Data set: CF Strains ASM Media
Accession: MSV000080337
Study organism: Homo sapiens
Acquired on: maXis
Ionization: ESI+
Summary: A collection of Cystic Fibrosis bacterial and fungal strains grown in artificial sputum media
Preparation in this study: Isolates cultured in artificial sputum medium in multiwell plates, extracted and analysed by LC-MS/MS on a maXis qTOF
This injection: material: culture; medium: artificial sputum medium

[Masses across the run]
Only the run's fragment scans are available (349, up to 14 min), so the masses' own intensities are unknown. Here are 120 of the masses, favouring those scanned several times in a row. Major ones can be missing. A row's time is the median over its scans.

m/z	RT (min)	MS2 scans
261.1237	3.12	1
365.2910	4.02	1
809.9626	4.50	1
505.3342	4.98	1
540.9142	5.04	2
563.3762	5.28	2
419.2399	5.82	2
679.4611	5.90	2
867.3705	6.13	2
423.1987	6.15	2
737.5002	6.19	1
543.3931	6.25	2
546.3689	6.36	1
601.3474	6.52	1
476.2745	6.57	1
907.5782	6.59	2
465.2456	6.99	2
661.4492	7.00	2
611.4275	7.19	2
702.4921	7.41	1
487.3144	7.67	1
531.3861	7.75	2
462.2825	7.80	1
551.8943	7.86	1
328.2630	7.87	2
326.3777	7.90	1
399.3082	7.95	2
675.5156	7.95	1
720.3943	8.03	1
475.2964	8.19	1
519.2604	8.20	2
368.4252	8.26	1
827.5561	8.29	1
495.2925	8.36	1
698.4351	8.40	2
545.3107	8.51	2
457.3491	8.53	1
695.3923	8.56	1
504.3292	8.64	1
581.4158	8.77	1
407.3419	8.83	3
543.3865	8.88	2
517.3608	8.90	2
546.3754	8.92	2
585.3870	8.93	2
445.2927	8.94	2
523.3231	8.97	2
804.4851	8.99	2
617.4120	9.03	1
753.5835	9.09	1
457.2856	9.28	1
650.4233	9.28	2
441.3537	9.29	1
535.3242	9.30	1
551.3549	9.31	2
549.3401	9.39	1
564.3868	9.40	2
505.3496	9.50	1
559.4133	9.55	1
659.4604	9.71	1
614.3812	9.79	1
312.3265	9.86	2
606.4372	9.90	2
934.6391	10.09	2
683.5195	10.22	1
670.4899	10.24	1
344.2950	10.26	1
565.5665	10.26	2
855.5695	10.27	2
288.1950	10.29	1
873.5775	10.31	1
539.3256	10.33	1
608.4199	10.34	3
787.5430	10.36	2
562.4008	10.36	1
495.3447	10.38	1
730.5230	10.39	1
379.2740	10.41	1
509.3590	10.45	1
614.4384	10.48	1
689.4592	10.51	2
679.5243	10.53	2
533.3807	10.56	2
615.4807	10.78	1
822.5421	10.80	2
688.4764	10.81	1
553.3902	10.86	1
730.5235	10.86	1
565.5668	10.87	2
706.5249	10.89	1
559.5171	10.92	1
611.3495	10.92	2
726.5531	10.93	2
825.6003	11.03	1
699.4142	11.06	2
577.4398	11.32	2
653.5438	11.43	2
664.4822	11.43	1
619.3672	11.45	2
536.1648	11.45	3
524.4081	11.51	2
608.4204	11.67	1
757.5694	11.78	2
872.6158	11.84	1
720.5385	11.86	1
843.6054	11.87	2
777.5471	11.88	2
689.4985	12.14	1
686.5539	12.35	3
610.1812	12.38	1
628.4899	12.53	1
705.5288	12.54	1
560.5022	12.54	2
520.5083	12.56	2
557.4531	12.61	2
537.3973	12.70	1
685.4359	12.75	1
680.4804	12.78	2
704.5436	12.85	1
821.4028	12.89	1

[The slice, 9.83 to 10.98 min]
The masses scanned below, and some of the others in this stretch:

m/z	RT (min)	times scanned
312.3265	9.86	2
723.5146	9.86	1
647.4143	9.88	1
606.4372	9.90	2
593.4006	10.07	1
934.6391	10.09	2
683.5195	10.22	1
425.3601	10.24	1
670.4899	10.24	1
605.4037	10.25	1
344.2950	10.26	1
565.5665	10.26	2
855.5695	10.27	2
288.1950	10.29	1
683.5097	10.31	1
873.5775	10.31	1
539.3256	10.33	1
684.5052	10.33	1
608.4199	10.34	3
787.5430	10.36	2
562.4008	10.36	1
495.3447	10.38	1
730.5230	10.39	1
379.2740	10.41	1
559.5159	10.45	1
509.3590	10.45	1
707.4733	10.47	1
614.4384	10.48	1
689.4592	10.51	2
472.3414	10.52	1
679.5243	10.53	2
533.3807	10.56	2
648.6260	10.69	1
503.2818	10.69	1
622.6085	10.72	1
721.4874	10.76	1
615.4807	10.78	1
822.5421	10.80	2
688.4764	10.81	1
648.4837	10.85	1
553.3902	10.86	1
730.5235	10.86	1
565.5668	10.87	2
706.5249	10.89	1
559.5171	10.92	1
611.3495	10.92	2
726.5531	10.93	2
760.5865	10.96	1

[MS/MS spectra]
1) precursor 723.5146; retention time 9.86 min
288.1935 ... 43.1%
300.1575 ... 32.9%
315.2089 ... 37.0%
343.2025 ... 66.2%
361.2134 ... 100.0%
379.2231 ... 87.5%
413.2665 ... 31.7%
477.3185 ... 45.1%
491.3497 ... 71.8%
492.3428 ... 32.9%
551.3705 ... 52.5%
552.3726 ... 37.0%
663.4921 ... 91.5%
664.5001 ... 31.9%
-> Precursor loses C2H4O2 to 663.4921.

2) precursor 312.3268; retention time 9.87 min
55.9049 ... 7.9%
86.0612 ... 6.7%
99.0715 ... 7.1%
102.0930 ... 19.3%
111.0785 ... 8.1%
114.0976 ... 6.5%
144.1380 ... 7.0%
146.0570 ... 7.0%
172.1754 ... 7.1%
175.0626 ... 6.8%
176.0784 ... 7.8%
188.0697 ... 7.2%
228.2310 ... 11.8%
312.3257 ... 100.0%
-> Tentative composition C20H42NO+.

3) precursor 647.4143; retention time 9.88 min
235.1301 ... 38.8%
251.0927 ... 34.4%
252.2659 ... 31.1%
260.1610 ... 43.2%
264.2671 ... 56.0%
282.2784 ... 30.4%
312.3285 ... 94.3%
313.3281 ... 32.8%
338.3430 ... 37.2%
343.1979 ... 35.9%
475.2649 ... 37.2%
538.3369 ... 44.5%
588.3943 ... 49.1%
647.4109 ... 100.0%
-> Unknown.

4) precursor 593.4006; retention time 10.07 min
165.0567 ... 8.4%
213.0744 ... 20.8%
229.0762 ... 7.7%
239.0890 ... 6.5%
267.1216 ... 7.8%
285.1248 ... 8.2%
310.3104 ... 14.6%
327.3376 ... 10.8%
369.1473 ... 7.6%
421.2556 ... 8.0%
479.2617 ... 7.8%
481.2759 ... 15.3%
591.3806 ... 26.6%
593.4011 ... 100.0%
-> Tentative composition C32H58NaO8+. A better scan would help confirm this.

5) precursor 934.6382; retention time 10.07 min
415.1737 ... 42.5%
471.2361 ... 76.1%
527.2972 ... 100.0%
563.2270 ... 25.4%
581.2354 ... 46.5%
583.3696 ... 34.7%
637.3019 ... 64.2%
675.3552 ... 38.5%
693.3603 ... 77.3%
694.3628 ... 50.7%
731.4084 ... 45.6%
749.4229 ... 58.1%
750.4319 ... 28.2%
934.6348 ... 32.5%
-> Tentative composition C56H88NO10+. Another ion of the same compound would help confirm this. Confidence 0.69.
Fragment ions: 934.6348 C56H88NO10+ precursor | 749.4229 C44H61O10+ (C12H27N lost) | 694.3628 C39H52NO10+ | 693.3603 C40H53O10+ | 637.3019 C36H45O10+ | 581.2354 C32H37O10+ | 527.2972 C31H43O7+ | 415.1737 C23H27O7+

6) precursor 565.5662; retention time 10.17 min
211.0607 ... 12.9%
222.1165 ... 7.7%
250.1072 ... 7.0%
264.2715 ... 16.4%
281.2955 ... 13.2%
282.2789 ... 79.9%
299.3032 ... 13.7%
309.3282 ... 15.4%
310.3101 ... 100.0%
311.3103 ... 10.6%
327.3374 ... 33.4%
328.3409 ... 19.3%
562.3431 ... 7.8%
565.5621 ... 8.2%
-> Tentative composition C36H73N2O2+. Confidence 0.65.
Chance of each structure for C36H72N2O2 [M+H]+: N-[2-(hexadecanoylamino)ethyl]octadecanamide, CCCCCCCCCCCCCCCCCC(=O)NCCNC(=O)CCCCCCCCCCCCCCC: 0.29 | N-[4-(hexadecanoylamino)butyl]hexadecanamide, CCCCCCCCCCCCCCCC(=O)NCCCCNC(=O)CCCCCCCCCCCCCCC: 0.18 | none of these: 0.53
Fragment ions: 565.5621 C36H73N2O2+ precursor | 327.3374 C20H43N2O+ | 310.3101 C20H40NO+ | 309.3282 C20H41N2+ | 299.3032 C18H39N2O+ | 282.2789 C18H36NO+ | 281.2955 C18H37N2+

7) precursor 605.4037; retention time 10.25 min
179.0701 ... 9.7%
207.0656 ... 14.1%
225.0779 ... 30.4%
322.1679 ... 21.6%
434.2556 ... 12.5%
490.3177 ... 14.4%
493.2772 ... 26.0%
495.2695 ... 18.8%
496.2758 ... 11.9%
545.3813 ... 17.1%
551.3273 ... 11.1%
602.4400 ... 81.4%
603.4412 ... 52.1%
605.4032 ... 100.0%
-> Tentative composition C33H58NaO8+.

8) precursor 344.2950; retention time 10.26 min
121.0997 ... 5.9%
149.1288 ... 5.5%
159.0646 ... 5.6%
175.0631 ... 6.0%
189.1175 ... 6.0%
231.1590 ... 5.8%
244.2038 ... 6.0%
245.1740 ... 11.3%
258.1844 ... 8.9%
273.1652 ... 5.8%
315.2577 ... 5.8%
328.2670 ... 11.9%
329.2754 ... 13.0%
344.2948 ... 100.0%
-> Tentative composition C23H38NO+. A better scan would help confirm this.

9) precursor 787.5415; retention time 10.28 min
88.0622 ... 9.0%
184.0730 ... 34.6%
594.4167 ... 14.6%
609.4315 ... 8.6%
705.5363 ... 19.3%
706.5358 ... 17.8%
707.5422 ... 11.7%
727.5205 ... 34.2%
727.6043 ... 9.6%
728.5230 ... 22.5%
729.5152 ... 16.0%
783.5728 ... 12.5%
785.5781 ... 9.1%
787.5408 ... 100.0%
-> Precursor loses C2H4O2 to 727.5205.

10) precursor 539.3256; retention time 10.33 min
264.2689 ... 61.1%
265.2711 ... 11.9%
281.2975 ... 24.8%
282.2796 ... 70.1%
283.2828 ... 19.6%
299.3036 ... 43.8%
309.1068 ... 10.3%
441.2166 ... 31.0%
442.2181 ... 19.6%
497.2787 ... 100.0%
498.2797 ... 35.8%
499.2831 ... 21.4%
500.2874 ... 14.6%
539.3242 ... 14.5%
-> Tentative composition C31H49NaO4P+. Another ion of the same compound would help confirm this. Some main peaks are unassigned, so the spectrum may be mixed.

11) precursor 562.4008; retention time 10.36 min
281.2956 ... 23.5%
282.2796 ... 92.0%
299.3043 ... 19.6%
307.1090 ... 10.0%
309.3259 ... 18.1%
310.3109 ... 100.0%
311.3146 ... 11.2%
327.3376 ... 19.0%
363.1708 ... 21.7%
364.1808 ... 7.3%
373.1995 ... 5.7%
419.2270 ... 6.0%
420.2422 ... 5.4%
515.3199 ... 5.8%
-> Tentative composition C33H57NO4P+. Confidence 0.52.
Chance of each structure for C33H53O4P [M+NH4]+: bis(2,4-ditert-butylphenyl) pentyl phosphate, CCCCCOP(=O)(Oc1ccc(C(C)(C)C)cc1C(C)(C)C)Oc1ccc(C(C)(C)C)cc1C(C)(C)C: 0.12 | none of these: 0.88
Fragment ions: 363.1708 C20H28O4P+ (C13H29N lost) | 310.3109 C20H40NO+ | 307.1090 C16H20O4P+ | 282.2796 C18H36NO+

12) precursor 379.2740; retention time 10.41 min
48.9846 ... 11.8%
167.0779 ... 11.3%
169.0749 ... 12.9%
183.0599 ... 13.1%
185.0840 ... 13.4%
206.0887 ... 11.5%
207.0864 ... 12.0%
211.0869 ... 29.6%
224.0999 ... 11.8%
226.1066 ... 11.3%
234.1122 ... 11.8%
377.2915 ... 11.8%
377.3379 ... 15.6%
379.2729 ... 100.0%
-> Tentative composition C25H35N2O+.

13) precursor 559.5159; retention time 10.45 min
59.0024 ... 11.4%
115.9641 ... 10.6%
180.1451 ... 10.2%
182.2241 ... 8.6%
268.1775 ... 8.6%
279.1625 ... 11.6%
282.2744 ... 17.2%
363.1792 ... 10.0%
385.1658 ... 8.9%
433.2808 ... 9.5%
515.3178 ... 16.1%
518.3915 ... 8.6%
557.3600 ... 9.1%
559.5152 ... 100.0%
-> Ion formula C34H68N2NaO2+; adduct and structure open. Another ion of the same compound would help confirm this.

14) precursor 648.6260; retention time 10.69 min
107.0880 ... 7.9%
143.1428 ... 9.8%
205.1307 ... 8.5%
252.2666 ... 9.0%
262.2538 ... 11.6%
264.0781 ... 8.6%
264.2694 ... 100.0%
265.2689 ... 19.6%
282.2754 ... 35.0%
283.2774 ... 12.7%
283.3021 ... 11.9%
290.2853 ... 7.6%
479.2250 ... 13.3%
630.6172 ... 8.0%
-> C42H82NO3+; most likely C42H81NO3 as [M+H]+. No structure assigned. Confidence 0.80. Class: Sphingolipids.
Fragment ions: 630.6172 C42H80NO2+ (H2O lost) | 290.2853 C20H36N+ | 283.3021 C19H39O+ | 264.2694 C18H34N+ | 262.2538 C18H32N+ | 252.2666 C17H34N+ | 143.1428 C9H19O+

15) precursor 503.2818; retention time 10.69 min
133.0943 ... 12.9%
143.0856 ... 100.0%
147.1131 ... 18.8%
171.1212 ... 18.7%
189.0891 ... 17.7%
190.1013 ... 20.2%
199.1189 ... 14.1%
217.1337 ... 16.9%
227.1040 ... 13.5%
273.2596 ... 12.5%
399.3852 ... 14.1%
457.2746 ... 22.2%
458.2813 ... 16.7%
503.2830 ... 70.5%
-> Precursor loses CH2O2 to 457.2746. Low-mass fragments fit 143.0856 C11H11+.

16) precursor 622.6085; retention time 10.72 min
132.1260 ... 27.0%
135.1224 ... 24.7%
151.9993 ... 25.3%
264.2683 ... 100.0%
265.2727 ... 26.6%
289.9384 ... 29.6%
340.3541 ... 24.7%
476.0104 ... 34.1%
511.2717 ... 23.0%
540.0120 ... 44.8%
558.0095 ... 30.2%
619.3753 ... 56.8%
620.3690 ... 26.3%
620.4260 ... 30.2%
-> Tentative composition C40H80NO3+. A better scan would help confirm this.

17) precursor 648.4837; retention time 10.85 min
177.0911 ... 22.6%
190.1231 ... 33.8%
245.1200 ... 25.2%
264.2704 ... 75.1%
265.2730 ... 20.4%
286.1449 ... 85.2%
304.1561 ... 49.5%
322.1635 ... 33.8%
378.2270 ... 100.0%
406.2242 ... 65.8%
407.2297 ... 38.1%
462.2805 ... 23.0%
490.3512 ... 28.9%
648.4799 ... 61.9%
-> Formula candidates: C38H66NO7+ 0.48.

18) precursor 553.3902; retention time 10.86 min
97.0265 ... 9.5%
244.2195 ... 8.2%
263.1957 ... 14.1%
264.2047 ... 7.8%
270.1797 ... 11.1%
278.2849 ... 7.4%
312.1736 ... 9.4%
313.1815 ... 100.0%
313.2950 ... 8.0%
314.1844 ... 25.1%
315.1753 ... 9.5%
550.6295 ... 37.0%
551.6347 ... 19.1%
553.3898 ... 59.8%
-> [M+Na]+ of C33H54O5; a weak lead is vitamin e succinate, Cc1c(C)c2c(c(C)c1OC(=O)CCC(=O)O)CCC(C)(CCCC(C)CCCC(C)CCCC(C)C)O2 or something close to it. A better scan would help confirm this. Confidence 0.51.
Fragment ions: 553.3898 C33H54NaO5+ precursor | 313.1815 C20H25O3+ | 97.0265 C3H6NaO2+

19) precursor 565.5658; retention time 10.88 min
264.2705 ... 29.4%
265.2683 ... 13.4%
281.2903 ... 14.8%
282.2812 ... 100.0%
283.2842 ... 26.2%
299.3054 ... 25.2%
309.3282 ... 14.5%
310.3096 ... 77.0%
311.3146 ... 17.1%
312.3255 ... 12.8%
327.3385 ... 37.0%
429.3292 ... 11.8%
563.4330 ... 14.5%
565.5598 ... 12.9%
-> Tentative composition C36H73N2O2+. Confidence 0.58.
Chance of each structure for C36H72N2O2 [M+H]+: N-[2-(hexadecanoylamino)ethyl]octadecanamide, CCCCCCCCCCCCCCCCCC(=O)NCCNC(=O)CCCCCCCCCCCCCCC: 0.31 | N-[4-(hexadecanoylamino)butyl]hexadecanamide, CCCCCCCCCCCCCCCC(=O)NCCCCNC(=O)CCCCCCCCCCCCCCC: 0.08 | none of these: 0.61
Fragment ions: 327.3385 C20H43N2O+ | 312.3255 C20H42NO+ | 310.3096 C20H40NO+ | 309.3282 C20H41N2+ | 299.3054 C18H39N2O+ | 282.2812 C18H36NO+ | 264.2705 C18H34N+

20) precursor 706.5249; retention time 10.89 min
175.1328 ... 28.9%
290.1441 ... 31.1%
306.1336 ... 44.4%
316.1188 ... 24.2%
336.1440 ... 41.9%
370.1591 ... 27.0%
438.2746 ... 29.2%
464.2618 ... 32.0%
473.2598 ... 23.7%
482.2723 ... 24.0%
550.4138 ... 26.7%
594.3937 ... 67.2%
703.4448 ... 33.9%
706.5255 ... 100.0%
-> Tentative composition C41H72NO8+. A better scan would help confirm this.

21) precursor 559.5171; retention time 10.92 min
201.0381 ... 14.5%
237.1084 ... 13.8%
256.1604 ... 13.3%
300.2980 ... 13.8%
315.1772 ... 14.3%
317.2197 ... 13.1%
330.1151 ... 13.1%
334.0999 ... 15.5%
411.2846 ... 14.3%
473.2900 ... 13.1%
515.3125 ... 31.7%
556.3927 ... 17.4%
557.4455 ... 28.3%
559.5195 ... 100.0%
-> Tentative composition C34H68N2NaO2+. Another ion of the same compound would help confirm this. Some main peaks are unassigned, so the spectrum may be mixed.

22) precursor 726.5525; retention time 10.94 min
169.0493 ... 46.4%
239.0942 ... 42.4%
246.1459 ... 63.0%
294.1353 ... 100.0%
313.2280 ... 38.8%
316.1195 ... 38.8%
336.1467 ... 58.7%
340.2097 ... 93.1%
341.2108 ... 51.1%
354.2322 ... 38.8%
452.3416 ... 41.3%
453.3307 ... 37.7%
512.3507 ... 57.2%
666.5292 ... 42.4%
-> Tentative composition C41H76NO9+. Confidence 0.68.
Fragment ions: 666.5292 C39H72NO7+ (C2H4O2 lost) | 341.2108 C22H29O3+ | 336.1467 C17H22NO6+ | 316.1195 C17H18NO5+ | 294.1353 C15H20NO5+ | 169.0493 C8H9O4+

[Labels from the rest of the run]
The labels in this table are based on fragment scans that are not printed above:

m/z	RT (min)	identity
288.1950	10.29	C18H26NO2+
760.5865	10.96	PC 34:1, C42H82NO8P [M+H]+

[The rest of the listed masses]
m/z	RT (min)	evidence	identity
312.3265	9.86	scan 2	tentatively C20H42NO+
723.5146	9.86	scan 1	not assigned
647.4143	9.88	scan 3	not assigned
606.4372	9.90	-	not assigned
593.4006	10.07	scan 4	tentatively C32H58NaO8+
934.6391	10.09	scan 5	tentatively C56H88NO10+
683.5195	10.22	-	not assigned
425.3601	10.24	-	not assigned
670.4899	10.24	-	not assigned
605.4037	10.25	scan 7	tentatively C33H58NaO8+
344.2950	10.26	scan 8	tentatively C23H38NO+
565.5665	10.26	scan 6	tentatively C36H73N2O2+
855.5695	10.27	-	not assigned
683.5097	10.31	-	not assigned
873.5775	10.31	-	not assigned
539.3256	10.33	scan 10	tentatively C31H49NaO4P+ (the spectrum may be mixed)
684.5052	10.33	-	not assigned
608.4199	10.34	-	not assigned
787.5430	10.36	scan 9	not assigned
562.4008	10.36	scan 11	tentatively C33H57NO4P+
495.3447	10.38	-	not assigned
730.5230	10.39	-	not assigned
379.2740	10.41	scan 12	tentatively C25H35N2O+
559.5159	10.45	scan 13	probably C34H68N2NaO2+
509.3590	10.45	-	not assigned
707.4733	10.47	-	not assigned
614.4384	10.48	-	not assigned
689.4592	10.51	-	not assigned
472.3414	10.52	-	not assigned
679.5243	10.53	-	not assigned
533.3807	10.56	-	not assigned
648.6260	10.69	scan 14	probably C42H81NO3 [M+H]+
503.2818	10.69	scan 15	not assigned
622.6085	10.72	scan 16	tentatively C40H80NO3+
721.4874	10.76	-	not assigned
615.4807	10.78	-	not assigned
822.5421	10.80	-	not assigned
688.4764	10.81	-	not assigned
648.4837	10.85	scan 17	not assigned
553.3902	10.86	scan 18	tentatively vitamin e succinate or an isomer, C33H54O5 [M+Na]+
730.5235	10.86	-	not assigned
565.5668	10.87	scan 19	tentatively C36H73N2O2+
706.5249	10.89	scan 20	tentatively C41H72NO8+
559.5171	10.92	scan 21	tentatively C34H68N2NaO2+ (the spectrum may be mixed)
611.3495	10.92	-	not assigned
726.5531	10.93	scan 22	tentatively C41H76NO9+